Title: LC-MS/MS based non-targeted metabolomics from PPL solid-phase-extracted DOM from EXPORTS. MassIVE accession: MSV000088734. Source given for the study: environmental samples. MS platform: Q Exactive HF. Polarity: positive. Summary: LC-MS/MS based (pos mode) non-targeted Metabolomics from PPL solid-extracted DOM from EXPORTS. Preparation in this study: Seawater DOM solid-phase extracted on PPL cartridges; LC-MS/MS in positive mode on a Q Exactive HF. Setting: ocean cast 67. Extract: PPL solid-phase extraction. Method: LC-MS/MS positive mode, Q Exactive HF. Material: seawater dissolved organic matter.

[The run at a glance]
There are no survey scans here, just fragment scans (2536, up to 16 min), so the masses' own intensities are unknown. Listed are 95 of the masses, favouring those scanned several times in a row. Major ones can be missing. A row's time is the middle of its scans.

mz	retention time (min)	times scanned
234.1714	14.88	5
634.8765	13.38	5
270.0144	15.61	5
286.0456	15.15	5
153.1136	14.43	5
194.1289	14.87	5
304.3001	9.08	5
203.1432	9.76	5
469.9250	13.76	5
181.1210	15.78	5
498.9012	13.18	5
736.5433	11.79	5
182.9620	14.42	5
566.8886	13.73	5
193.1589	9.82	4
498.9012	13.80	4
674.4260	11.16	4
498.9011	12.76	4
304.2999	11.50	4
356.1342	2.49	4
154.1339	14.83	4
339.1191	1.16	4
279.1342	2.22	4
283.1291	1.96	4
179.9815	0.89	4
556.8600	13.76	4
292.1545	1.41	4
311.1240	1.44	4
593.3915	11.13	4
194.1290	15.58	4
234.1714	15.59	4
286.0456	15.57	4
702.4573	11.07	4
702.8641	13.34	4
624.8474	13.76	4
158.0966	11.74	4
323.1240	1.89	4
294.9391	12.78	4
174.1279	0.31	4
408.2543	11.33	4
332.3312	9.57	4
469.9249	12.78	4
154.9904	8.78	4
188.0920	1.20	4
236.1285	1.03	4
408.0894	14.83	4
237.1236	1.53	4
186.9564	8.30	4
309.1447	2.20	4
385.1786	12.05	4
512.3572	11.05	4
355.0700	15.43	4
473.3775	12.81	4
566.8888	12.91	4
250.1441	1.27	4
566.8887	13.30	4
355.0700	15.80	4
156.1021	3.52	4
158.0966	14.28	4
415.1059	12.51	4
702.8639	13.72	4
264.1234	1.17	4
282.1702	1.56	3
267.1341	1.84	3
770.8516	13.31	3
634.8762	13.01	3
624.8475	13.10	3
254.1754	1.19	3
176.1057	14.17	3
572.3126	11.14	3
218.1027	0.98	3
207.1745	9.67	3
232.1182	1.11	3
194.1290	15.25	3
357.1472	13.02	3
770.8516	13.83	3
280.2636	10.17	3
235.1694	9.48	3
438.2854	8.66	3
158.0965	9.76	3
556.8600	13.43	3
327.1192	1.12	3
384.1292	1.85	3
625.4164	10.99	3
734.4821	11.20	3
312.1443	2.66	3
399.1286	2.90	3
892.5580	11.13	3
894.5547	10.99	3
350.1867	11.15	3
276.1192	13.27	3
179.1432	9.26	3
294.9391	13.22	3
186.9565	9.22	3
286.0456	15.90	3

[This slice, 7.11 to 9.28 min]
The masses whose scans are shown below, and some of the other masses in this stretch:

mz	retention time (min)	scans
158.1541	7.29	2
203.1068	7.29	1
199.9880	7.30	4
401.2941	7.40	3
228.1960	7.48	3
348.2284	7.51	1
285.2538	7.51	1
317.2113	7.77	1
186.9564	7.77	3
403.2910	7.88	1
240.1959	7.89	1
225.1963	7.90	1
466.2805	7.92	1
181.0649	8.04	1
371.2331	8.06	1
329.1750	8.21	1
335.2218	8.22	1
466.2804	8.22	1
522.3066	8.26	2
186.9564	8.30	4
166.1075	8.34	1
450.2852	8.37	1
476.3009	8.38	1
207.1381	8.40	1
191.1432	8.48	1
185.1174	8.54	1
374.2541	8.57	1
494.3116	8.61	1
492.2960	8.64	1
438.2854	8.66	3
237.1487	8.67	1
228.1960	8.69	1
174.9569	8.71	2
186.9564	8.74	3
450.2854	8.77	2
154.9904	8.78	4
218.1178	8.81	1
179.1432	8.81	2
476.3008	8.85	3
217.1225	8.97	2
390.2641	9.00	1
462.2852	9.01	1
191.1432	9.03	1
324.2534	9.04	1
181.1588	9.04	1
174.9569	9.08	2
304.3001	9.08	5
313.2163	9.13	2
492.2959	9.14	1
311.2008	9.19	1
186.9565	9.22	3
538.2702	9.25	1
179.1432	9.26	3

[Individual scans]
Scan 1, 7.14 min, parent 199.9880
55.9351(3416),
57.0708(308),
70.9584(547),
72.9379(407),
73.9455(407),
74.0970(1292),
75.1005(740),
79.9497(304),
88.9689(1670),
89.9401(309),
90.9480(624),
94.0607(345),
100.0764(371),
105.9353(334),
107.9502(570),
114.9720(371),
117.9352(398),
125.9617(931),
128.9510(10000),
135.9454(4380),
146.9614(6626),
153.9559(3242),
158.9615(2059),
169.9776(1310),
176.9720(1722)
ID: Likely inorganic or metal-containing ion.

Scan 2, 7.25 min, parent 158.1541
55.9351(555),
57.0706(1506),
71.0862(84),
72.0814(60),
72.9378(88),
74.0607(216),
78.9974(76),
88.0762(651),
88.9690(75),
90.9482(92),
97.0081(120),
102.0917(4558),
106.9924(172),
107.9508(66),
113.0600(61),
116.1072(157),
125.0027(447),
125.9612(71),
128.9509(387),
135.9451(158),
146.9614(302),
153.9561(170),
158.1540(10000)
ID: Likely formula C9H19NO ([M+H]+, ion C9H20NO+).
Structure candidates for C9H19NO [M+H]+, most likely first: 3-methyl-N-(2-methylpropyl)butanamide, CC(C)CNC(=O)CC(C)C 0.06; N-(2-methylpropyl)pentanamide, CCCCC(=O)NCC(C)C 0.06; N,N-dibutylformamide, CCCCN(C=O)CCCC 0.05; none of these 0.83
Peak formulas, by exact mass: m/z 57.0706 C4H9+; m/z 74.0607 C3H8NO+; m/z 88.0762 C4H10NO+; m/z 102.0917 C5H12NO+; m/z 158.1540 C9H20NO+ (precursor)

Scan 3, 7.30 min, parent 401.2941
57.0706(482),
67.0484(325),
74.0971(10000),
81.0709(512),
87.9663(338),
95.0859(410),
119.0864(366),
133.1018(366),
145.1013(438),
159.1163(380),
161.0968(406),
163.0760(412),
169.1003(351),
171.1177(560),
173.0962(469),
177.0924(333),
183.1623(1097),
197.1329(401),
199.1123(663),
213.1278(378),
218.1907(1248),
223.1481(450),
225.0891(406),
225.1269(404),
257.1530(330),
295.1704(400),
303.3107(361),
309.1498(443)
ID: Fragments with one fitting formula: 171.1177 C13H15+, 74.0971 C4H12N+. Formula: undetermined. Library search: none.

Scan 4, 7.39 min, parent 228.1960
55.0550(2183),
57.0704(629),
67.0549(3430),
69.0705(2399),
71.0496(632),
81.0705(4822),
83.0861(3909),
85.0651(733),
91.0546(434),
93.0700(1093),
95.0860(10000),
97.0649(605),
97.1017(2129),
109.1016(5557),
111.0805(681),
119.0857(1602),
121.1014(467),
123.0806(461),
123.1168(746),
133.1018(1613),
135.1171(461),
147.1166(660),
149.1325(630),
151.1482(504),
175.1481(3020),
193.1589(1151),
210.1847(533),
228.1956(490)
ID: The ion is C13H26NO2+.
Peak formulas, by exact mass: m/z 55.0550 C4H7+; m/z 57.0704 C4H9+; m/z 67.0549 C5H7+; m/z 69.0705 C5H9+; m/z 71.0496 C4H7O+; m/z 81.0705 C6H9+; m/z 83.0861 C6H11+; m/z 85.0651 C5H9O+; m/z 91.0546 C7H7+; m/z 93.0700 C7H9+; m/z 95.0860 C7H11+; m/z 97.0649 C6H9O+; m/z 97.1017 C7H13+; m/z 109.1016 C8H13+; m/z 111.0805 C7H11O+; m/z 119.0857 C9H11+; m/z 121.1014 C9H13+; m/z 123.0806 C8H11O+; m/z 123.1168 C9H15+; m/z 133.1018 C10H13+; m/z 135.1171 C10H15+; m/z 147.1166 C11H15+; m/z 149.1325 C11H17+; m/z 151.1482 C11H19+; m/z 175.1481 C13H19+; m/z 193.1589 C13H21O+; m/z 228.1956 C13H26NO2+ (precursor)

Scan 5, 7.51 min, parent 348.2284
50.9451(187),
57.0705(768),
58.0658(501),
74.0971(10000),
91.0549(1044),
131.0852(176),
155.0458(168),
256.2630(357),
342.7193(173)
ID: Level 4: C19H29N3O3 | [M+H]+.
Peak formulas, by exact mass: m/z 57.0705 C4H9+; m/z 58.0658 C3H8N+; m/z 74.0971 C4H12N+; m/z 91.0549 C7H7+

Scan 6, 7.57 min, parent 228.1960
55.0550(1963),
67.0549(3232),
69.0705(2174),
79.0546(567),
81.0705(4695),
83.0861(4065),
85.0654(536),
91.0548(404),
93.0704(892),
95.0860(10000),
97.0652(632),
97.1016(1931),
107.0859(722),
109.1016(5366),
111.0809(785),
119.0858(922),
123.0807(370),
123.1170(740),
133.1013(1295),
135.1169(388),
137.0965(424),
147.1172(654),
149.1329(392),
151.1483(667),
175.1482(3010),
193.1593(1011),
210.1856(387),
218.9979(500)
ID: The ion is C13H26NO2+.
Peak formulas, by exact mass: m/z 55.0550 C4H7+; m/z 67.0549 C5H7+; m/z 69.0705 C5H9+; m/z 79.0546 C6H7+; m/z 81.0705 C6H9+; m/z 83.0861 C6H11+; m/z 85.0654 C5H9O+; m/z 91.0548 C7H7+; m/z 93.0704 C7H9+; m/z 95.0860 C7H11+; m/z 97.0652 C6H9O+; m/z 97.1016 C7H13+; m/z 107.0859 C8H11+; m/z 109.1016 C8H13+; m/z 111.0809 C7H11O+; m/z 119.0858 C9H11+; m/z 123.1170 C9H15+; m/z 133.1013 C10H13+; m/z 147.1172 C11H15+; m/z 151.1483 C11H19+; m/z 175.1482 C13H19+; m/z 193.1593 C13H21O+

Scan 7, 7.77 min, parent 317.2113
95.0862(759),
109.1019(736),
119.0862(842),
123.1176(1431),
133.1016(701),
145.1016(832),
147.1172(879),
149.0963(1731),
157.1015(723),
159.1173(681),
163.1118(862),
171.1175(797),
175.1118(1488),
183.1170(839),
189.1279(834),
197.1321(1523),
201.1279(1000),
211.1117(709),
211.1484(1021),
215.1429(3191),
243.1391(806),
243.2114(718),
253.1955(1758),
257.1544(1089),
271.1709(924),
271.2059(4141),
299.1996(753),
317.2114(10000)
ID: The ion is C20H29O3+.
Structure candidates, most likely first: 7-oxo-13-epi-pimara-8,15-dien-18-oic acid, C=CC1(C)CCC2=C(C1)C(=O)CC1C(C)(C(=O)O)CCCC21C as [M+H]+ 0.06; CC(C)C1C=CC2=C(CCC3C(C)(C(=O)O)CCCC23C)C1=O as [M+H]+ 0.06; CC(C)C1(O)C=C2C(=O)CC3C(C)(C(=O)O)CCCC3(C)C2CC1 as [M+H-H2O]+ 0.04; none of these 0.84
Peak formulas, by exact mass: m/z 95.0862 C7H11+; m/z 109.1019 C8H13+; m/z 119.0862 C9H11+; m/z 123.1176 C9H15+; m/z 133.1016 C10H13+; m/z 145.1016 C11H13+; m/z 147.1172 C11H15+; m/z 149.0963 C10H13O+; m/z 157.1015 C12H13+; m/z 159.1173 C12H15+; m/z 163.1118 C11H15O+; m/z 171.1175 C13H15+; m/z 175.1118 C12H15O+; m/z 183.1170 C14H15+; m/z 189.1279 C13H17O+; m/z 201.1279 C14H17O+; m/z 211.1484 C16H19+; m/z 215.1429 C15H19O+; m/z 243.1391 C16H19O2+; m/z 243.2114 C18H27+; m/z 253.1955 C19H25+; m/z 257.1544 C17H21O2+; m/z 271.1709 C18H23O2+; m/z 271.2059 C19H27O+; m/z 317.2114 C20H29O3+ (precursor)

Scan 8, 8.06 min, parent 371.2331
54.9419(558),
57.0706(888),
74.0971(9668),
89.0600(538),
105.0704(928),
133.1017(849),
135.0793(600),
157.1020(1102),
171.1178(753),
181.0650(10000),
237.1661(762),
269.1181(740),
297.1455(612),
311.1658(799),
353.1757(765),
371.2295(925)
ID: Tentative composition C22H31N2O3+.
Peak formulas, by exact mass: m/z 57.0706 C4H9+; m/z 74.0971 C4H12N+; m/z 105.0704 C8H9+; m/z 133.1017 C10H13+; m/z 157.1020 C12H13+; m/z 171.1178 C13H15+; m/z 181.0650 C13H9O+; m/z 269.1181 C17H17O3+; m/z 311.1658 C20H23O3+

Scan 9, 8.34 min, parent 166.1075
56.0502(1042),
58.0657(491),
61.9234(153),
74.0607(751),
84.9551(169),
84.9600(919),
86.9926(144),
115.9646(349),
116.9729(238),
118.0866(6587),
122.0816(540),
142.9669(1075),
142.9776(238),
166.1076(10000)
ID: The ion is C6H16NO4+.
Structure candidates for C6H15NO4 [M+H]+, most likely first: 2-hydroxy-N,N-bis(2-hydroxyethyl)ethanamine oxide, [O-][N+](CCO)(CCO)CCO 0.48; none of these 0.52
Peak formulas, by exact mass: m/z 56.0502 C3H6N+; m/z 58.0657 C3H8N+; m/z 74.0607 C3H8NO+; m/z 118.0866 C5H12NO2+; m/z 122.0816 C4H12NO3+; m/z 166.1076 C6H16NO4+ (precursor)

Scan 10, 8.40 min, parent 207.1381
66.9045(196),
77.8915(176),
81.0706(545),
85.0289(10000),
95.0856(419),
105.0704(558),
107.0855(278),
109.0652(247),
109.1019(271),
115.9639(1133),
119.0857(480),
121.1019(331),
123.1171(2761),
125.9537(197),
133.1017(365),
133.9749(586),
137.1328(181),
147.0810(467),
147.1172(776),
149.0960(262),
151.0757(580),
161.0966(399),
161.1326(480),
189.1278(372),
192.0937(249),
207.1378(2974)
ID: The ion is C13H19O2+.
Peak formulas, by exact mass: m/z 81.0706 C6H9+; m/z 85.0289 C4H5O2+; m/z 95.0856 C7H11+; m/z 105.0704 C8H9+; m/z 119.0857 C9H11+; m/z 123.1171 C9H15+; m/z 147.0810 C10H11O+; m/z 147.1172 C11H15+; m/z 151.0757 C9H11O2+; m/z 161.1326 C12H17+; m/z 207.1378 C13H19O2+ (precursor)

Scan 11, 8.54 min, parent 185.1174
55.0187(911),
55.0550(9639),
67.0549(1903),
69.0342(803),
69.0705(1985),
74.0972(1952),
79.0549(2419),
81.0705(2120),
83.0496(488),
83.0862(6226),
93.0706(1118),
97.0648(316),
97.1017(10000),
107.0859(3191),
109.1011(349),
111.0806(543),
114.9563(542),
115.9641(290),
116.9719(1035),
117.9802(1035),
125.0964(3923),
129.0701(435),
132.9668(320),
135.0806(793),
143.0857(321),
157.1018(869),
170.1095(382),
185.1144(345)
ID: The ion is C10H17O3+.
Peak formulas, by exact mass: m/z 55.0187 C3H3O+; m/z 55.0550 C4H7+; m/z 67.0549 C5H7+; m/z 69.0342 C4H5O+; m/z 69.0705 C5H9+; m/z 79.0549 C6H7+; m/z 81.0705 C6H9+; m/z 83.0496 C5H7O+; m/z 83.0862 C6H11+; m/z 93.0706 C7H9+; m/z 97.1017 C7H13+; m/z 107.0859 C8H11+; m/z 111.0806 C7H11O+; m/z 125.0964 C8H13O+; m/z 135.0806 C9H11O+

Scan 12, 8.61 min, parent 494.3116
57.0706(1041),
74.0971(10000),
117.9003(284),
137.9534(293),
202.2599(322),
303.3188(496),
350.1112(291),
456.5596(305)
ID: The ion is C27H44NO7+. Another ion of the same compound would help confirm this.
Peak formulas, by exact mass: m/z 57.0706 C4H9+; m/z 74.0971 C4H12N+

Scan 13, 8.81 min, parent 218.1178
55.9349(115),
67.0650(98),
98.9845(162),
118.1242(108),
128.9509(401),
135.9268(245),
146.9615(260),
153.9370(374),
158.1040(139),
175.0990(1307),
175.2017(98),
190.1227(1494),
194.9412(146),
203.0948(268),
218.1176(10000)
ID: The ion is C13H16NO2+.
Structure candidates for C13H15NO2 [M+H]+, most likely first: 7-methoxy-1,2,4-trimethylindole-3-carbaldehyde, COc1ccc(C)c2c(C=O)c(C)n(C)c12 0.06; 5-methoxy-1,2,7-trimethylindole-3-carbaldehyde, COc1cc(C)c2c(c1)c(C=O)c(C)n2C 0.04; none of these 0.90
Peak formulas, by exact mass: m/z 175.0990 C11H13NO+•; m/z 190.1227 C12H16NO+; m/z 203.0948 C12H13NO2+•; m/z 218.1176 C13H16NO2+ (precursor)

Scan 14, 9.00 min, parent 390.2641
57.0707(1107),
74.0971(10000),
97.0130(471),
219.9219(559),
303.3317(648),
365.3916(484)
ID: The ion is C23H36NO4+. This scan alone may not settle the call.
Peak formulas, by exact mass: m/z 57.0707 C4H9+; m/z 74.0971 C4H12N+

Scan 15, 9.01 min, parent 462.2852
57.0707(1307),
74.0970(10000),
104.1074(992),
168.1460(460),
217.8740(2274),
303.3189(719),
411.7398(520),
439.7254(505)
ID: Fragments with one fitting formula: 104.1074 C5H14NO+, 74.0970 C4H12N+. Tentative formulas, best first: C26H40NO6+ 0.29. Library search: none.

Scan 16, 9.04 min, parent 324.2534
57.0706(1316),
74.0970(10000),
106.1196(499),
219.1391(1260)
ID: The ion is C19H34NO3+.
Peak formulas, by exact mass: m/z 57.0706 C4H9+; m/z 74.0970 C4H12N+

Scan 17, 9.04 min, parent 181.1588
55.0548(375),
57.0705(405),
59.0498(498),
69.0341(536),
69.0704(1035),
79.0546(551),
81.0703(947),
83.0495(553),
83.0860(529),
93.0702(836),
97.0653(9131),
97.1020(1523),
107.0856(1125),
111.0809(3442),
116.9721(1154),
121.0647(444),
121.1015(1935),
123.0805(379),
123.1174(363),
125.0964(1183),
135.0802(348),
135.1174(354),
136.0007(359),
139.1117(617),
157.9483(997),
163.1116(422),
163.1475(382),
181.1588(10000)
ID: The ion is C12H21O+.
Peak formulas, by exact mass: m/z 55.0548 C4H7+; m/z 57.0705 C4H9+; m/z 59.0498 C3H7O+; m/z 69.0341 C4H5O+; m/z 69.0704 C5H9+; m/z 79.0546 C6H7+; m/z 81.0703 C6H9+; m/z 83.0495 C5H7O+; m/z 83.0860 C6H11+; m/z 93.0702 C7H9+; m/z 97.0653 C6H9O+; m/z 97.1020 C7H13+; m/z 107.0856 C8H11+; m/z 111.0809 C7H11O+; m/z 121.1015 C9H13+; m/z 123.0805 C8H11O+; m/z 125.0964 C8H13O+; m/z 139.1117 C9H15O+; m/z 181.1588 C12H21O+ (precursor)

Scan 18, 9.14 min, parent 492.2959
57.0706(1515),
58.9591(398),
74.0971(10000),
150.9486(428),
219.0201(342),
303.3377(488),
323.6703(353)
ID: Tentative composition C22H46NNaO7P+. What was isolated is the M+2 isotope of that ion.

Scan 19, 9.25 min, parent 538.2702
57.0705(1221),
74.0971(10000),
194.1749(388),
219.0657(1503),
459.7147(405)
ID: Fragments with one fitting formula: 74.0971 C4H12N+, 57.0705 C4H9+. Tentative formulas, best first: C20H44NO15+ 0.29; C33H36N3O4+ 0.15. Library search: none.

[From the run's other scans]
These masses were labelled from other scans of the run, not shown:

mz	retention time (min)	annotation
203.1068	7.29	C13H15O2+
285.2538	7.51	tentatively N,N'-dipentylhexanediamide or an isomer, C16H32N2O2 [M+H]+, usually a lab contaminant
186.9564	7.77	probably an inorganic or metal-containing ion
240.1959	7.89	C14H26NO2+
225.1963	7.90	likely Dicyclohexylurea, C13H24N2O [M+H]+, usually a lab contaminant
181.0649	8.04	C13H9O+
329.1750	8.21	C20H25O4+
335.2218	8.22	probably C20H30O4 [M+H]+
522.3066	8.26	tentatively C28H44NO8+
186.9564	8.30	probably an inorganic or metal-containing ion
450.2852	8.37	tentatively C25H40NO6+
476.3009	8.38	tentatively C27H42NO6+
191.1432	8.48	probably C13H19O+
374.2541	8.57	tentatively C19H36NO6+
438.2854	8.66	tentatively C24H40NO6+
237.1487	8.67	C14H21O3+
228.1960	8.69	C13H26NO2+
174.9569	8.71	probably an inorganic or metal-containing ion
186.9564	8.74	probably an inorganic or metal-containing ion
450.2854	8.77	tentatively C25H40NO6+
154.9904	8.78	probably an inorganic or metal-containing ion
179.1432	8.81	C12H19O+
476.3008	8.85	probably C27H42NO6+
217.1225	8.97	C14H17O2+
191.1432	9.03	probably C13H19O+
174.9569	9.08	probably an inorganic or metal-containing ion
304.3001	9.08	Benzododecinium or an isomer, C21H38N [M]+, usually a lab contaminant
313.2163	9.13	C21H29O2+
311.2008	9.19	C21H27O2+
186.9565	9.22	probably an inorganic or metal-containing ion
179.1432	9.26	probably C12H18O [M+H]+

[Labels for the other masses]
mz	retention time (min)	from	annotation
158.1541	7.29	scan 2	probably C9H19NO [M+H]+
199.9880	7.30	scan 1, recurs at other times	probably an inorganic or metal-containing ion (perhaps background, or a peak's tail)
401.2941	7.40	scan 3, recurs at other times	unlabelled (perhaps background, or a peak's tail)
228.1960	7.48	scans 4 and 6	C13H26NO2+
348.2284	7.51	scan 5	probably C19H29N3O3 [M+H]+
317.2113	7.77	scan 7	C20H29O3+
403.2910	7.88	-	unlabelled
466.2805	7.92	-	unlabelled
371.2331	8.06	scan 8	tentatively C22H31N2O3+
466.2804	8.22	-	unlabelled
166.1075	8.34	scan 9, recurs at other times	C6H16NO4+ (perhaps background, or a peak's tail)
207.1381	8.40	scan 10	C13H19O2+
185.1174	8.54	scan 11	C10H17O3+
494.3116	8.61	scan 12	probably C27H44NO7+
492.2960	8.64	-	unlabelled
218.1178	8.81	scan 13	C13H16NO2+
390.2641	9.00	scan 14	probably C23H36NO4+
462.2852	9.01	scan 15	unlabelled
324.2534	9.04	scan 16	C19H34NO3+
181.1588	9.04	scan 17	C12H21O+
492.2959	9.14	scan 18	perhaps an isotope peak of C22H46NNaO7P+
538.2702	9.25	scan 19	unlabelled